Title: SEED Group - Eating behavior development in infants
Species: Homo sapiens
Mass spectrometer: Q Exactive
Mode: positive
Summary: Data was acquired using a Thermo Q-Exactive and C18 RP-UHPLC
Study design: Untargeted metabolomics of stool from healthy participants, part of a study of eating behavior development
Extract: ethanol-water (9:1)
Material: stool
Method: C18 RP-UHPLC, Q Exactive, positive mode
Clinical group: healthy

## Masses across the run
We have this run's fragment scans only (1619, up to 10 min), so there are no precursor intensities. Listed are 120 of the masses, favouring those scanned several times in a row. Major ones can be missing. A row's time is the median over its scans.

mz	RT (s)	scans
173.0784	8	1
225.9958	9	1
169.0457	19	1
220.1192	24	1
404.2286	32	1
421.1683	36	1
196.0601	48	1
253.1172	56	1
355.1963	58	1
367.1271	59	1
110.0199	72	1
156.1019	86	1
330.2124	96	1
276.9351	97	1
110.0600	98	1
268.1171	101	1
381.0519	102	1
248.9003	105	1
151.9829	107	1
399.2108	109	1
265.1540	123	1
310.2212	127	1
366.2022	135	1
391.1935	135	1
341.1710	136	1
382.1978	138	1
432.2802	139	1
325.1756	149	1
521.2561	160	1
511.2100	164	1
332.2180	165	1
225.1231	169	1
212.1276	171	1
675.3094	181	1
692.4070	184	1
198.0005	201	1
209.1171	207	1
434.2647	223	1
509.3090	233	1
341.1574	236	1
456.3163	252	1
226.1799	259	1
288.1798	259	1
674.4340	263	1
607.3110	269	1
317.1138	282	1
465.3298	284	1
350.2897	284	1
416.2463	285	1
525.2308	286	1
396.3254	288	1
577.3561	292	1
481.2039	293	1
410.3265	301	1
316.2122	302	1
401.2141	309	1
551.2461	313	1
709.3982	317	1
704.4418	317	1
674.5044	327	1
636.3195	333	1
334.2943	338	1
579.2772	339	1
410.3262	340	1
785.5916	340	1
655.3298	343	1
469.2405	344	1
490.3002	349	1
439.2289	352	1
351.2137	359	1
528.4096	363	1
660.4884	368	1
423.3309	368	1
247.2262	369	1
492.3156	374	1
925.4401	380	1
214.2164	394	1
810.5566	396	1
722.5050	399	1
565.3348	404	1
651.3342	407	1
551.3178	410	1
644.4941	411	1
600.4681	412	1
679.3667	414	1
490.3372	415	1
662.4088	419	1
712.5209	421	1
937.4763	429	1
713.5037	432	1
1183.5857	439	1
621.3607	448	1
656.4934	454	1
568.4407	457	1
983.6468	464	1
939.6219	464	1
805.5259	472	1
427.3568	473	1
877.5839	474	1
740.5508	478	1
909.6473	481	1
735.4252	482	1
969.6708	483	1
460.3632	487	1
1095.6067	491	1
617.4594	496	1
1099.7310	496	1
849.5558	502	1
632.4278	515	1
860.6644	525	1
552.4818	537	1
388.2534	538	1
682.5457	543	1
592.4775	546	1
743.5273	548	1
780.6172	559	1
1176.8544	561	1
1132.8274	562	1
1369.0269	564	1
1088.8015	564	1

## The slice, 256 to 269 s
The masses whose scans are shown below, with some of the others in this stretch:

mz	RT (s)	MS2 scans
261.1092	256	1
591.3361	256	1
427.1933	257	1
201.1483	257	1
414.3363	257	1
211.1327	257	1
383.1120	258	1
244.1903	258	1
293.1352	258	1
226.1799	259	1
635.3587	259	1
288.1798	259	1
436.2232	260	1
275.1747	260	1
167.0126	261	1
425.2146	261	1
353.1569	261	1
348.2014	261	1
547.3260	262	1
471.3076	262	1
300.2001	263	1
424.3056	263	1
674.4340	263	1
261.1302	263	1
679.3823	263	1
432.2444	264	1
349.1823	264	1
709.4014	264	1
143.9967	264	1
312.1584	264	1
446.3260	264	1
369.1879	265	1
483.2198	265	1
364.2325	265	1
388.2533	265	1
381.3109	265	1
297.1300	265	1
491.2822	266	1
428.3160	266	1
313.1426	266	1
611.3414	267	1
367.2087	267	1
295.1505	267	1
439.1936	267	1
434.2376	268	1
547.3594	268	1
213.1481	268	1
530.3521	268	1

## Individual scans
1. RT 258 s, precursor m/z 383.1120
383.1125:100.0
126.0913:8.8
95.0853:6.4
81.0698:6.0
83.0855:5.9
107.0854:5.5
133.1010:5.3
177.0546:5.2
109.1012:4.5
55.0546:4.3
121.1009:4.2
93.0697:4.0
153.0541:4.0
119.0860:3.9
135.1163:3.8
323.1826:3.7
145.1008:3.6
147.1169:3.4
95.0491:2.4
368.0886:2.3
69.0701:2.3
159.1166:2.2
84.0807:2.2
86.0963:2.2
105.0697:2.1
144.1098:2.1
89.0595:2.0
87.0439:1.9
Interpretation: Low-mass fragments fit 159.1166 C12H15+, 147.1169 C11H15+, 145.1008 C11H13+, 135.1163 C10H15+, 126.0913 C7H12NO+, 121.1009 C9H13+, 119.0860 C9H11+, 109.1012 C8H13+, 107.0854 C8H11+, 105.0697 C8H9+, 95.0853 C7H11+, 93.0697 C7H9+, 89.0595 C4H9O2+, 87.0439 C4H7O2+, 86.0963 C5H12N+, 84.0807 C5H10N+, 83.0855 C6H11+, 81.0698 C6H9+, 69.0701 C5H9+, 55.0546 C4H7+. Commonly read as 89.0595 (polyethylene glycol unit), 86.0963 (leucine or isoleucine immonium), 84.0807 (lysine or pipecolate immonium), though other structures fit. No confident formula. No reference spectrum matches.

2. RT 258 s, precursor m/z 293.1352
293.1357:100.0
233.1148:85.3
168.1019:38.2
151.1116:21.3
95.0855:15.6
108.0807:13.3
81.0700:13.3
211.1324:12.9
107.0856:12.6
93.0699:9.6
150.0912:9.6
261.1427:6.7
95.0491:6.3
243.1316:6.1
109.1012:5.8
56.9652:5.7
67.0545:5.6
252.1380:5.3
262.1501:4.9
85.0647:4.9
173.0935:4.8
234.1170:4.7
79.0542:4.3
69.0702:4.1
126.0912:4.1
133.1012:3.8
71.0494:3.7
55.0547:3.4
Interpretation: Best ion formula, uncertain: C14H22NaO5+.
Peaks: m/z 293.1357 precursor; m/z 233.1148 C12H18NaO3+ (C2H4O2 lost); m/z 211.1324 C12H19O3+ (C2H3NaO2 lost); m/z 173.0935 C10H14NaO+ (C4H8O4 lost); m/z 151.1116 C10H15O+ (C4H7NaO4 lost); m/z 109.1012 C8H13+ (C6H9NaO5 lost); m/z 107.0856 C8H11+ (C6H11NaO5 lost); m/z 95.0855 C7H11+ (C7H11NaO5 lost); m/z 95.0491 C6H7O+ (C8H15NaO4 lost); m/z 93.0699 C7H9+; m/z 85.0647 C5H9O+; m/z 81.0700 C6H9+; m/z 79.0542 C6H7+; m/z 71.0494 C4H7O+; m/z 69.0702 C5H9+; m/z 67.0545 C5H7+; m/z 55.0547 C4H7+

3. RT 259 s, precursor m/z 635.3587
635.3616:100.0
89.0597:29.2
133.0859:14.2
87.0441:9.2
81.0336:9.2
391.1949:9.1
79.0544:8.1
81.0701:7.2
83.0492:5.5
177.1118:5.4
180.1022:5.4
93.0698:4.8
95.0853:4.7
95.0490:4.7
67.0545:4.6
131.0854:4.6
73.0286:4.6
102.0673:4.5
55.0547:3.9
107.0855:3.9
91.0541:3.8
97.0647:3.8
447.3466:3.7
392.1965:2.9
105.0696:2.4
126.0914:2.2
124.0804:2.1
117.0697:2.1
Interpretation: Low-mass fragments fit 131.0854 C10H11+, 126.0914 C7H12NO+, 117.0697 C9H9+, 107.0855 C8H11+, 105.0696 C8H9+, 95.0853 C7H11+, 93.0698 C7H9+, 91.0541 C7H7+, 89.0597 C4H9O2+, 87.0441 C4H7O2+, 83.0492 C5H7O+, 81.0701 C6H9+, 81.0336 C5H5O+, 79.0544 C6H7+, 73.0286 C3H5O2+, 67.0545 C5H7+, 55.0547 C4H7+. Commonly read as 89.0597 (polyethylene glycol unit), though other structures fit. No confident formula. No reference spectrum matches.

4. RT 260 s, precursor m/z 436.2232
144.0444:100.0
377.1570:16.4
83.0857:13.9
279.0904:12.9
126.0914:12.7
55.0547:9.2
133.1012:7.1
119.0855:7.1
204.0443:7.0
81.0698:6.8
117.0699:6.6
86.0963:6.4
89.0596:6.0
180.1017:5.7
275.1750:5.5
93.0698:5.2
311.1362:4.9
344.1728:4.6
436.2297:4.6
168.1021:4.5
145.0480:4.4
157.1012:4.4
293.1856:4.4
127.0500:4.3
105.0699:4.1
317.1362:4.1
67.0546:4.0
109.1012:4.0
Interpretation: Low-mass fragments fit 126.0914 C7H12NO+, 119.0855 C9H11+, 117.0699 C9H9+, 93.0698 C7H9+, 89.0596 C4H9O2+, 86.0963 C5H12N+, 83.0857 C6H11+, 81.0698 C6H9+, 55.0547 C4H7+. Formula candidates: C25H30N3O4+, score 0.38. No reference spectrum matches.

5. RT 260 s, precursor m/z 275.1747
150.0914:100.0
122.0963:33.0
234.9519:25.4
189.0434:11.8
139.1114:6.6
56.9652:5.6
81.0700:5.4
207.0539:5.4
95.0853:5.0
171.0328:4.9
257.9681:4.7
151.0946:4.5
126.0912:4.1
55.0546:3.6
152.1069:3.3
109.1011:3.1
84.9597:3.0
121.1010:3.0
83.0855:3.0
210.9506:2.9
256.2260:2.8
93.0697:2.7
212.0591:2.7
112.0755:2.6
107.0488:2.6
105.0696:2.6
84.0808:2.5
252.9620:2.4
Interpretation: Best ion formula, uncertain: C16H23N2O2+.
Peaks: m/z 150.0914 C9H12NO+ (C7H11NO lost); m/z 139.1114 C9H15O+ (C7H8N2O lost); m/z 126.0912 C7H12NO+ (C9H11NO lost); m/z 122.0963 C8H12N+ (C8H11NO2 lost); m/z 95.0853 C7H11+ (C9H12N2O2 lost); m/z 81.0700 C6H9+ (C10H14N2O2 lost)

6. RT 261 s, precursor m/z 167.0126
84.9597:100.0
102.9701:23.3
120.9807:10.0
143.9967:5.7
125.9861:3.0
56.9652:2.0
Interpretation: Probably not a sample metabolite as such: calcium adduct ion, CaC5H7N2O2+.

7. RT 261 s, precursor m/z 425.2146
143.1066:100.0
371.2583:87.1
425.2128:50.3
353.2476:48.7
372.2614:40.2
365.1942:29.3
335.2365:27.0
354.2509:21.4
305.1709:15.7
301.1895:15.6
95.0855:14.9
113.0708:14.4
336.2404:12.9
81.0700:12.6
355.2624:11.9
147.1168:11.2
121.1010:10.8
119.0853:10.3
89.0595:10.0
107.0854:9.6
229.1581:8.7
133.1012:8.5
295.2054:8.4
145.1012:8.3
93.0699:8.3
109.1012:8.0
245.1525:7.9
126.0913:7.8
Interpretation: Ion formula C20H34NaO8+; adduct and structure open. This scan alone may not settle the call. Much of the strong signal is not assigned to this ion.

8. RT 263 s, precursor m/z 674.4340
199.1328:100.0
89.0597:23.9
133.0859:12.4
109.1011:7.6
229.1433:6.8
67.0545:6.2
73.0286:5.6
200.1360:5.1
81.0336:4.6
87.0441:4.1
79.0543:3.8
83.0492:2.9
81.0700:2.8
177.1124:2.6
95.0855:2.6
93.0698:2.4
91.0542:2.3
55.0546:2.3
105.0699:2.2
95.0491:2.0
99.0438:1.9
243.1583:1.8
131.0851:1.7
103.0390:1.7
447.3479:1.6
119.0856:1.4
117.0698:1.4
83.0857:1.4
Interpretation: Ion C31H64NO14+, likely [M+NH4]+ of C31H60O14; structure open.
Peaks: m/z 229.1433 C12H21O4+; m/z 199.1328 C11H19O3+; m/z 109.1011 C8H13+; m/z 89.0597 C4H9O2+; m/z 87.0441 C4H7O2+; m/z 81.0336 C5H5O+; m/z 73.0286 C3H5O2+; m/z 67.0545 C5H7+

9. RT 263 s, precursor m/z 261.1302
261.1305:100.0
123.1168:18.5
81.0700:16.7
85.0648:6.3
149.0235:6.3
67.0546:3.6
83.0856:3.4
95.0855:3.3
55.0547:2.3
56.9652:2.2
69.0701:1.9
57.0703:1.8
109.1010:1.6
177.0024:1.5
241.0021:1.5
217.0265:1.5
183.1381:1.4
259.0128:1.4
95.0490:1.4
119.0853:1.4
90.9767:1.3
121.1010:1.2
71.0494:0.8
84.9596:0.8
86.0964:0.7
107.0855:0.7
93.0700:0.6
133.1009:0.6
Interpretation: [M+Na]+ of C10H22O6; best candidate, uncertain: pentaethylene glycol, OCCOCCOCCOCCOCCO. Another ion of the same compound would help confirm this.
Peaks: m/z 261.1305 precursor; m/z 123.1168 C9H15+; m/z 121.1010 C9H13+; m/z 119.0853 C9H11+; m/z 109.1010 C8H13+; m/z 95.0855 C7H11+; m/z 95.0490 C6H7O+; m/z 85.0648 C5H9O+; m/z 83.0856 C6H11+; m/z 81.0700 C6H9+; m/z 71.0494 C4H7O+; m/z 69.0701 C5H9+; m/z 67.0546 C5H7+; m/z 57.0703 C4H9+; m/z 55.0547 C4H7+

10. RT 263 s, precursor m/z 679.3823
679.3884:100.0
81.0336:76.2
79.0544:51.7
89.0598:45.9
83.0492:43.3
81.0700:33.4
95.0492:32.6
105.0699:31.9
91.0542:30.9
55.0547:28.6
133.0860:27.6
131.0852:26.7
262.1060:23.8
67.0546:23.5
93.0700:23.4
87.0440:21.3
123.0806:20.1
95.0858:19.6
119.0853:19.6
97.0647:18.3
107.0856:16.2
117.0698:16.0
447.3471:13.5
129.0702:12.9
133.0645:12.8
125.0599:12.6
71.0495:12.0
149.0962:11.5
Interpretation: Best ion formula, uncertain: C31H60NaO14+. Another ion of the same compound would help confirm this.
Peaks: m/z 679.3884 precursor; m/z 447.3471 C28H47O4+; m/z 149.0962 C10H13O+; m/z 133.0645 C9H9O+; m/z 131.0852 C10H11+; m/z 129.0702 C10H9+; m/z 125.0599 C7H9O2+; m/z 123.0806 C8H11O+; m/z 119.0853 C9H11+; m/z 117.0698 C9H9+; m/z 107.0856 C8H11+; m/z 105.0699 C8H9+; m/z 97.0647 C6H9O+; m/z 95.0858 C7H11+; m/z 95.0492 C6H7O+; m/z 93.0700 C7H9+; m/z 91.0542 C7H7+; m/z 89.0598 C4H9O2+; m/z 87.0440 C4H7O2+; m/z 83.0492 C5H7O+; m/z 81.0700 C6H9+; m/z 81.0336 C5H5O+; m/z 79.0544 C6H7+; m/z 71.0495 C4H7O+; m/z 67.0546 C5H7+; m/z 55.0547 C4H7+

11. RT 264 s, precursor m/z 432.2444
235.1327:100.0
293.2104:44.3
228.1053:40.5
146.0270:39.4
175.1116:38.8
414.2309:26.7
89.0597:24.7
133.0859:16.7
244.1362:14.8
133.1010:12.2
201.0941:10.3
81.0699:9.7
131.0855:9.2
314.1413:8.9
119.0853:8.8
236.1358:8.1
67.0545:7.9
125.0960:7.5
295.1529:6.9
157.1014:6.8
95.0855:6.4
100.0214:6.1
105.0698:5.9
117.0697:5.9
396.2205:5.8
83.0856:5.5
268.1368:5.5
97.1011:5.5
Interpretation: Low-mass fragments fit 157.1014 C12H13+, 131.0855 C10H11+, 119.0853 C9H11+, 117.0697 C9H9+, 105.0698 C8H9+, 97.1011 C7H13+, 95.0855 C7H11+, 89.0597 C4H9O2+, 83.0856 C6H11+, 81.0699 C6H9+, 67.0545 C5H7+. Commonly read as 89.0597 (polyethylene glycol unit), though other structures fit. No confident formula. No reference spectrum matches.

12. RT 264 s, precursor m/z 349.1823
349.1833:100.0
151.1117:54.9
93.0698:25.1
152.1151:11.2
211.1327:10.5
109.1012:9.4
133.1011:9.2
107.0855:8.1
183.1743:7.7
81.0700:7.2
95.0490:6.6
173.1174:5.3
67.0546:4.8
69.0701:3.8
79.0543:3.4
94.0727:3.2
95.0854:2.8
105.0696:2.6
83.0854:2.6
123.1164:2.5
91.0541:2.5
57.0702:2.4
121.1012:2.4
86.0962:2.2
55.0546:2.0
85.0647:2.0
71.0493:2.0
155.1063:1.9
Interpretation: [M+Na]+ of C14H30O8; best candidate, uncertain: heptaethylene glycol, OCCOCCOCCOCCOCCOCCOCCO. Another ion of the same compound would help confirm this.
Peaks: m/z 349.1833 precursor; m/z 211.1327 C12H19O3+; m/z 183.1743 C12H23O+; m/z 173.1174 C9H17O3+; m/z 151.1117 C10H15O+; m/z 123.1164 C9H15+; m/z 121.1012 C9H13+; m/z 109.1012 C8H13+; m/z 107.0855 C8H11+; m/z 105.0696 C8H9+; m/z 95.0854 C7H11+; m/z 95.0490 C6H7O+; m/z 93.0698 C7H9+; m/z 91.0541 C7H7+; m/z 83.0854 C6H11+; m/z 81.0700 C6H9+; m/z 79.0543 C6H7+; m/z 69.0701 C5H9+; m/z 67.0546 C5H7+; m/z 57.0702 C4H9+

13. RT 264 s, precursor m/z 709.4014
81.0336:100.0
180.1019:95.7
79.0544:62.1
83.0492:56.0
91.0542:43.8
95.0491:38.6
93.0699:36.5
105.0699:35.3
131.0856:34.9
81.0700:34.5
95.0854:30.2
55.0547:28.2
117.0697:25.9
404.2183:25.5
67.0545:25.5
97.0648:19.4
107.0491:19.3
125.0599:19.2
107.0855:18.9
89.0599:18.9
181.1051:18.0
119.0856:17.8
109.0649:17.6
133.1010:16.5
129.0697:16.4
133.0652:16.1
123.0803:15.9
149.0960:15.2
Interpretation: Ion C32H62NaO15+, likely [M+Na]+ of C32H62O15; structure open.
Chance of each structure for C32H62O15 [M+Na]+: CCCCCCCC(=O)OCCOCCOCCOCCOCCOCCOCCOCCOCCOCCOCCOCC(=O)O 0.20; CCCCC(CC)C(=O)OCCOCCOCCOCCOCCOCCOCCOCCOCCOCCOCCOCC(=O)O 0.15; something else 0.65
Peaks: m/z 149.0960 C10H13O+; m/z 133.0652 C9H9O+; m/z 131.0856 C10H11+; m/z 129.0697 C10H9+; m/z 125.0599 C7H9O2+; m/z 123.0803 C8H11O+; m/z 119.0856 C9H11+; m/z 117.0697 C9H9+; m/z 109.0649 C7H9O+; m/z 107.0855 C8H11+; m/z 107.0491 C7H7O+; m/z 105.0699 C8H9+; m/z 97.0648 C6H9O+; m/z 95.0854 C7H11+; m/z 95.0491 C6H7O+; m/z 93.0699 C7H9+; m/z 91.0542 C7H7+; m/z 89.0599 C4H9O2+; m/z 83.0492 C5H7O+; m/z 81.0700 C6H9+; m/z 81.0336 C5H5O+; m/z 79.0544 C6H7+; m/z 67.0545 C5H7+; m/z 55.0547 C4H7+

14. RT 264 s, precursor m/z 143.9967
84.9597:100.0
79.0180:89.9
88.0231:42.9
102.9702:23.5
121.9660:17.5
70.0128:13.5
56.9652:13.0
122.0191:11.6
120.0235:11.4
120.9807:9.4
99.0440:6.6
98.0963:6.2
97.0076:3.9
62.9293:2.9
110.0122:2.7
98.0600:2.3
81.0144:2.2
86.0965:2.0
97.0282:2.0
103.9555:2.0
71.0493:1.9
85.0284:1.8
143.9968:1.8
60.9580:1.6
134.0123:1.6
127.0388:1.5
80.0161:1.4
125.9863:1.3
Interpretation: Reads as inorganic or metal-containing ion. This scan alone may not settle the call.

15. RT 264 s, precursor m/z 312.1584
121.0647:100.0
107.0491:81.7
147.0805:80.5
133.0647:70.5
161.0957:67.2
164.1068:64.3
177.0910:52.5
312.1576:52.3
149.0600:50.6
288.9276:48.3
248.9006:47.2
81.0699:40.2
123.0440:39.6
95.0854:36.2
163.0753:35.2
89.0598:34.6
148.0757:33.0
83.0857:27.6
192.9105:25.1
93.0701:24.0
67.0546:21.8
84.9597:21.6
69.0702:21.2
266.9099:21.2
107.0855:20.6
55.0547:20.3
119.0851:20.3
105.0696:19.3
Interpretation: Ion C19H22NO3+, likely [M+H]+ of C19H21NO3; structure open.
Peaks: m/z 312.1576 precursor; m/z 177.0910 C11H13O2+ (C8H9NO lost); m/z 164.1068 C10H14NO+ (C9H8O2 lost); m/z 163.0753 C10H11O2+ (C9H11NO lost); m/z 161.0957 C11H13O+ (C8H9NO2 lost); m/z 149.0600 C9H9O2+ (C10H13NO lost); m/z 148.0757 C9H10NO+ (C10H12O2 lost); m/z 147.0805 C10H11O+ (C9H11NO2 lost); m/z 133.0647 C9H9O+ (C10H13NO2 lost); m/z 123.0440 C7H7O2+ (C12H15NO lost); m/z 121.0647 C8H9O+ (C11H13NO2 lost); m/z 119.0851 C9H11+ (C10H11NO3 lost); m/z 107.0855 C8H11+; m/z 107.0491 C7H7O+; m/z 105.0696 C8H9+; m/z 95.0854 C7H11+; m/z 93.0701 C7H9+; m/z 83.0857 C6H11+; m/z 81.0699 C6H9+; m/z 69.0702 C5H9+; m/z 67.0546 C5H7+; m/z 55.0547 C4H7+

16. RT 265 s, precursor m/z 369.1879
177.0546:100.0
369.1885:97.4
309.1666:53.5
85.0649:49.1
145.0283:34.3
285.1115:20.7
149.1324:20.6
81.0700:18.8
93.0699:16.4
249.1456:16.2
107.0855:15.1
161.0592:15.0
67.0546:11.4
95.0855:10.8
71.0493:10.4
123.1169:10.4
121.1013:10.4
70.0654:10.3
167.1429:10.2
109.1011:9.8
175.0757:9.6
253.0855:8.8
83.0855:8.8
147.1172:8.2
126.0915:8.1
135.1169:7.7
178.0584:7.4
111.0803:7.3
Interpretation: Neutral losses: C2H4O2 to 309.1666. Low-mass fragments fit 149.1324 C11H17+, 147.1172 C11H15+, 135.1169 C10H15+, 126.0915 C7H12NO+, 123.1169 C9H15+, 121.1013 C9H13+, 109.1011 C8H13+, 107.0855 C8H11+, 95.0855 C7H11+, 93.0699 C7H9+, 85.0649 C5H9O+, 83.0855 C6H11+, 81.0700 C6H9+, 71.0493 C4H7O+, 70.0654 C4H8N+, 67.0546 C5H7+. No confident formula. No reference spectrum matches.

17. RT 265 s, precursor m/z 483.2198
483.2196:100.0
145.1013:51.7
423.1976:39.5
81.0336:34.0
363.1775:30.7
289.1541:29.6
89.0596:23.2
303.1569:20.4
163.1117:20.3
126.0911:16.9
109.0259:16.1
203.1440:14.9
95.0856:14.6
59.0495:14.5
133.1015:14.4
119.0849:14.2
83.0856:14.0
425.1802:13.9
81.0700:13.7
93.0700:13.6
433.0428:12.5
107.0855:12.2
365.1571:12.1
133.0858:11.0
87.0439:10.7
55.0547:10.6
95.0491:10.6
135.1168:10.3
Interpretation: Ion C22H36NaO10+, likely [M+Na]+ of C22H36O10; structure open.
Peaks: m/z 483.2196 precursor; m/z 423.1976 C20H32NaO8+ (C2H4O2 lost); m/z 365.1571 C17H26NaO7+ (C5H10O3 lost); m/z 363.1775 C18H28NaO6+ (C4H8O4 lost); m/z 303.1569 C16H24NaO4+ (C6H12O6 lost); m/z 203.1440 C14H19O+; m/z 163.1117 C11H15O+; m/z 145.1013 C11H13+; m/z 135.1168 C10H15+; m/z 119.0849 C9H11+; m/z 109.0259 C4H6NaO2+; m/z 107.0855 C8H11+; m/z 95.0856 C7H11+; m/z 95.0491 C6H7O+; m/z 93.0700 C7H9+; m/z 89.0596 C4H9O2+; m/z 87.0439 C4H7O2+; m/z 83.0856 C6H11+; m/z 81.0700 C6H9+; m/z 81.0336 C5H5O+; m/z 59.0495 C3H7O+; m/z 55.0547 C4H7+

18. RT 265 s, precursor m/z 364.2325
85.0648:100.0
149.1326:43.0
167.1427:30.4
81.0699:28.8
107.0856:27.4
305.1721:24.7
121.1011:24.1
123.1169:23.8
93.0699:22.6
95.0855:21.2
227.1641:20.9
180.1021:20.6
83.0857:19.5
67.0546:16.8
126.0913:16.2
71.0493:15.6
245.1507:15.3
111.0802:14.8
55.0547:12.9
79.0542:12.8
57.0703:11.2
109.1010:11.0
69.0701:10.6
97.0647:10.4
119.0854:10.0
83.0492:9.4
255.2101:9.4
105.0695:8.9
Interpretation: Best ion formula, uncertain: C17H34NO7+.
Peaks: m/z 227.1641 C13H23O3+ (C4H11NO4 lost); m/z 180.1021 C10H14NO2+; m/z 167.1427 C11H19O+ (C6H15NO6 lost); m/z 149.1326 C11H17+; m/z 123.1169 C9H15+; m/z 121.1011 C9H13+; m/z 119.0854 C9H11+; m/z 111.0802 C7H11O+; m/z 109.1010 C8H13+; m/z 107.0856 C8H11+; m/z 105.0695 C8H9+; m/z 97.0647 C6H9O+; m/z 95.0855 C7H11+; m/z 93.0699 C7H9+; m/z 85.0648 C5H9O+; m/z 83.0857 C6H11+; m/z 83.0492 C5H7O+; m/z 81.0699 C6H9+; m/z 79.0542 C6H7+; m/z 71.0493 C4H7O+; m/z 69.0701 C5H9+; m/z 67.0546 C5H7+; m/z 57.0703 C4H9+; m/z 55.0547 C4H7+

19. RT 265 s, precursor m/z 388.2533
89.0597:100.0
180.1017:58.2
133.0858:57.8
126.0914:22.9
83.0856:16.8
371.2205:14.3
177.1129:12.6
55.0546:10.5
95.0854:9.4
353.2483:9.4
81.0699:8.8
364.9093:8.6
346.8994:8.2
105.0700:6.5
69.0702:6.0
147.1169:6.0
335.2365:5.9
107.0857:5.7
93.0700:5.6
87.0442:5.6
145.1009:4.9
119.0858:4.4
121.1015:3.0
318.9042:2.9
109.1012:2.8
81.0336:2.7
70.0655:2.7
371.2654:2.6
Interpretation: Best ion formula, uncertain: C16H38NO9+.
Peaks: m/z 180.1017 C10H14NO2+; m/z 177.1129 C8H17O4+; m/z 147.1169 C11H15+; m/z 145.1009 C11H13+; m/z 119.0858 C9H11+; m/z 107.0857 C8H11+; m/z 105.0700 C8H9+; m/z 95.0854 C7H11+; m/z 93.0700 C7H9+; m/z 89.0597 C4H9O2+; m/z 87.0442 C4H7O2+; m/z 83.0856 C6H11+; m/z 81.0699 C6H9+; m/z 69.0702 C5H9+; m/z 55.0546 C4H7+

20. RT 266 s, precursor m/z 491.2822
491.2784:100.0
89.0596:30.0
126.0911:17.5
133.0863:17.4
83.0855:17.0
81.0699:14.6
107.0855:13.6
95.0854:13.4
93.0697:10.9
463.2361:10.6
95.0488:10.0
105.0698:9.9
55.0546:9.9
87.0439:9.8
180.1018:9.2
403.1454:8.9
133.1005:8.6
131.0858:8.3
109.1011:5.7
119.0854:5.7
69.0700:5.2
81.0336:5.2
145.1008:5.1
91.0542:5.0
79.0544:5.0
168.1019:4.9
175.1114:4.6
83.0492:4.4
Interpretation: Low-mass fragments fit 145.1008 C11H13+, 131.0858 C10H11+, 119.0854 C9H11+, 109.1011 C8H13+, 107.0855 C8H11+, 105.0698 C8H9+, 95.0854 C7H11+, 93.0697 C7H9+, 91.0542 C7H7+, 89.0596 C4H9O2+, 87.0439 C4H7O2+, 83.0855 C6H11+, 83.0492 C5H7O+, 81.0699 C6H9+, 81.0336 C5H5O+, 79.0544 C6H7+, 69.0700 C5H9+, 55.0546 C4H7+. Commonly read as 91.0542 (benzyl or tropylium), 89.0596 (polyethylene glycol unit), though other structures fit. No confident formula. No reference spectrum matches.

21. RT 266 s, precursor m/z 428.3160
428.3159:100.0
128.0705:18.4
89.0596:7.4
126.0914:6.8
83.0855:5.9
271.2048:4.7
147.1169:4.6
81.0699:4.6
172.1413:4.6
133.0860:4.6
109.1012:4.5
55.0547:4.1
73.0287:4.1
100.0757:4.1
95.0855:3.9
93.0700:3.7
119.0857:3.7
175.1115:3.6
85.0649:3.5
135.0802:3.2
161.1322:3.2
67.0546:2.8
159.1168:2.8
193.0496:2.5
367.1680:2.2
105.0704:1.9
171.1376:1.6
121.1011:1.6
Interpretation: Best ion formula, uncertain: C27H42NO3+.
Peaks: m/z 428.3159 precursor; m/z 271.2048 C19H27O+ (C8H15NO2 lost); m/z 175.1115 C12H15O+; m/z 171.1376 C10H19O2+; m/z 161.1322 C12H17+; m/z 159.1168 C12H15+; m/z 147.1169 C11H15+; m/z 135.0802 C9H11O+; m/z 128.0705 C6H10NO2+; m/z 126.0914 C7H12NO+; m/z 121.1011 C9H13+; m/z 119.0857 C9H11+; m/z 109.1012 C8H13+; m/z 105.0704 C8H9+; m/z 100.0757 C5H10NO+; m/z 95.0855 C7H11+; m/z 93.0700 C7H9+; m/z 85.0649 C5H9O+; m/z 83.0855 C6H11+; m/z 81.0699 C6H9+; m/z 73.0287 C3H5O2+; m/z 67.0546 C5H7+; m/z 55.0547 C4H7+

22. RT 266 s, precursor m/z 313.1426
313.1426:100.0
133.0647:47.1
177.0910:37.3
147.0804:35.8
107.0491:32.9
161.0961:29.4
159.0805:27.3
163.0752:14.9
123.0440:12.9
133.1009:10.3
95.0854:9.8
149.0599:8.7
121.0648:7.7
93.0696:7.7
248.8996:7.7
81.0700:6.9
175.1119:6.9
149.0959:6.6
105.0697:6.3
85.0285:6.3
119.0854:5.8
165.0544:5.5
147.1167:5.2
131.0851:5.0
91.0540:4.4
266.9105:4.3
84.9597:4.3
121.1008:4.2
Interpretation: Ion formula C19H21O4+; adduct and structure open.
Peaks: m/z 313.1426 precursor; m/z 177.0910 C11H13O2+ (C8H8O2 lost); m/z 175.1119 C12H15O+ (C7H6O3 lost); m/z 165.0544 C9H9O3+ (C10H12O lost); m/z 163.0752 C10H11O2+ (C9H10O2 lost); m/z 161.0961 C11H13O+ (C8H8O3 lost); m/z 159.0805 C11H11O+ (C8H10O3 lost); m/z 149.0959 C10H13O+ (C9H8O3 lost); m/z 149.0599 C9H9O2+ (C10H12O2 lost); m/z 147.1167 C11H15+ (C8H6O4 lost); m/z 147.0804 C10H11O+ (C9H10O3 lost); m/z 133.0647 C9H9O+ (C10H12O3 lost); m/z 131.0851 C10H11+ (C9H10O4 lost); m/z 123.0440 C7H7O2+ (C12H14O2 lost); m/z 121.1008 C9H13+ (C10H8O4 lost); m/z 121.0648 C8H9O+ (C11H12O3 lost); m/z 119.0854 C9H11+ (C10H10O4 lost); m/z 107.0491 C7H7O+; m/z 105.0697 C8H9+; m/z 95.0854 C7H11+; m/z 93.0696 C7H9+; m/z 91.0540 C7H7+; m/z 85.0285 C4H5O2+; m/z 81.0700 C6H9+

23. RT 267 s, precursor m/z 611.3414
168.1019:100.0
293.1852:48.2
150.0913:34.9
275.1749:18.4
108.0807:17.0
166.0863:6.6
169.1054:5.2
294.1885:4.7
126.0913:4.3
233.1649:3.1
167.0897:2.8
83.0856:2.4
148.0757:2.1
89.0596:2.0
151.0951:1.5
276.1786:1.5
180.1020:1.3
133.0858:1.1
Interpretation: Best ion formula, uncertain: C33H47N4O7+. Likely class: Tetrapyrroles and derivatives.
Peaks: m/z 293.1852 C16H25N2O3+; m/z 275.1749 C16H23N2O2+; m/z 168.1019 C9H14NO2+; m/z 166.0863 C9H12NO2+; m/z 150.0913 C9H12NO+; m/z 126.0913 C7H12NO+; m/z 108.0807 C7H10N+

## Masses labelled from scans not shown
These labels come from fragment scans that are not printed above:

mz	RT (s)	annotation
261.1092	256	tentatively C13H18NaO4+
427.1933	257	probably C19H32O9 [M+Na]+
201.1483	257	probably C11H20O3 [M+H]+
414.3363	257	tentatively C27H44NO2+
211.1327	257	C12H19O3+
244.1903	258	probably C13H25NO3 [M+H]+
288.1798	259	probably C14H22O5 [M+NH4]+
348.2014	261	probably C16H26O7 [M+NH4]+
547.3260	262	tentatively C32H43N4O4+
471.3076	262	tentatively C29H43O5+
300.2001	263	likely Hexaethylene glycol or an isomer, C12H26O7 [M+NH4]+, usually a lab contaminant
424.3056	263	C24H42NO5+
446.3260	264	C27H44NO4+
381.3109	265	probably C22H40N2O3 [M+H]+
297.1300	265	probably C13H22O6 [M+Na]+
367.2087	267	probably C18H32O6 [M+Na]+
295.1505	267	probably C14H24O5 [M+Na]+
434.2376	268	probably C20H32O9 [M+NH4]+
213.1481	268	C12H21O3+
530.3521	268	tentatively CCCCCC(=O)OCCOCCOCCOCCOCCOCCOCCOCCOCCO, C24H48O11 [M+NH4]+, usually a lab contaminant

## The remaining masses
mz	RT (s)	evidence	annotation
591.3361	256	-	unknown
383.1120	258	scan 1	unknown
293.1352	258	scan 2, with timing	probably [M+Na]+ of the molecule that gives 288.1798 (C14H22O5)
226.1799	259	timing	probably [M+H-H2O]+ of the molecule that gives 244.1903 (C13H25NO3)
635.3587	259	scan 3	unknown
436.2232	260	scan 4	unknown
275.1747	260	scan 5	tentatively C16H23N2O2+
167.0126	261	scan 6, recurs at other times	probably a calcium adduct ion (perhaps background, or a peak's tail)
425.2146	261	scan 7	probably C20H34NaO8+ (the spectrum may be mixed)
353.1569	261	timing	probably [M+Na]+ of the molecule that gives 348.2014 (C16H26O7)
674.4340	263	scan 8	probably C31H60O14 [M+NH4]+
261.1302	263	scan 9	tentatively pentaethylene glycol, C10H22O6 [M+Na]+, usually a lab contaminant
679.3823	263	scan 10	tentatively C31H60NaO14+
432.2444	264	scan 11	unknown
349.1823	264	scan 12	tentatively heptaethylene glycol, C14H30O8 [M+Na]+, usually a lab contaminant
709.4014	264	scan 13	probably C32H62O15 [M+Na]+
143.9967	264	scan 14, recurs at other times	probably an inorganic or metal-containing ion (perhaps background, or a peak's tail)
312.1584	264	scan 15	probably C19H21NO3 [M+H]+
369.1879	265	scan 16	unknown
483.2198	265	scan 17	probably C22H36O10 [M+Na]+
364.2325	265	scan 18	tentatively C17H34NO7+
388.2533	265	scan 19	tentatively C16H38NO9+
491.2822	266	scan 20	unknown
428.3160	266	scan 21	tentatively C27H42NO3+
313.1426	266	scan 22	C19H21O4+
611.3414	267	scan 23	tentatively C33H47N4O7+
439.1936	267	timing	probably [M+Na]+ of the molecule that gives 434.2376 (C20H32O9)
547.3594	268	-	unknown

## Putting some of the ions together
- At 258 s, 2 masses probably come from one molecule, C13H25NO3: 244.1903 [M+H]+ and 226.1799 [M+H-H2O]+.
- At 259 s, 2 masses probably come from one molecule, C14H22O5: 288.1798 [M+NH4]+ and 293.1352 [M+Na]+.
- At 261 s, 2 masses probably come from one molecule, C16H26O7: 348.2014 [M+NH4]+ and 353.1569 [M+Na]+.
- At 268 s, 2 masses probably come from one molecule, C20H32O9: 434.2376 [M+NH4]+ and 439.1936 [M+Na]+.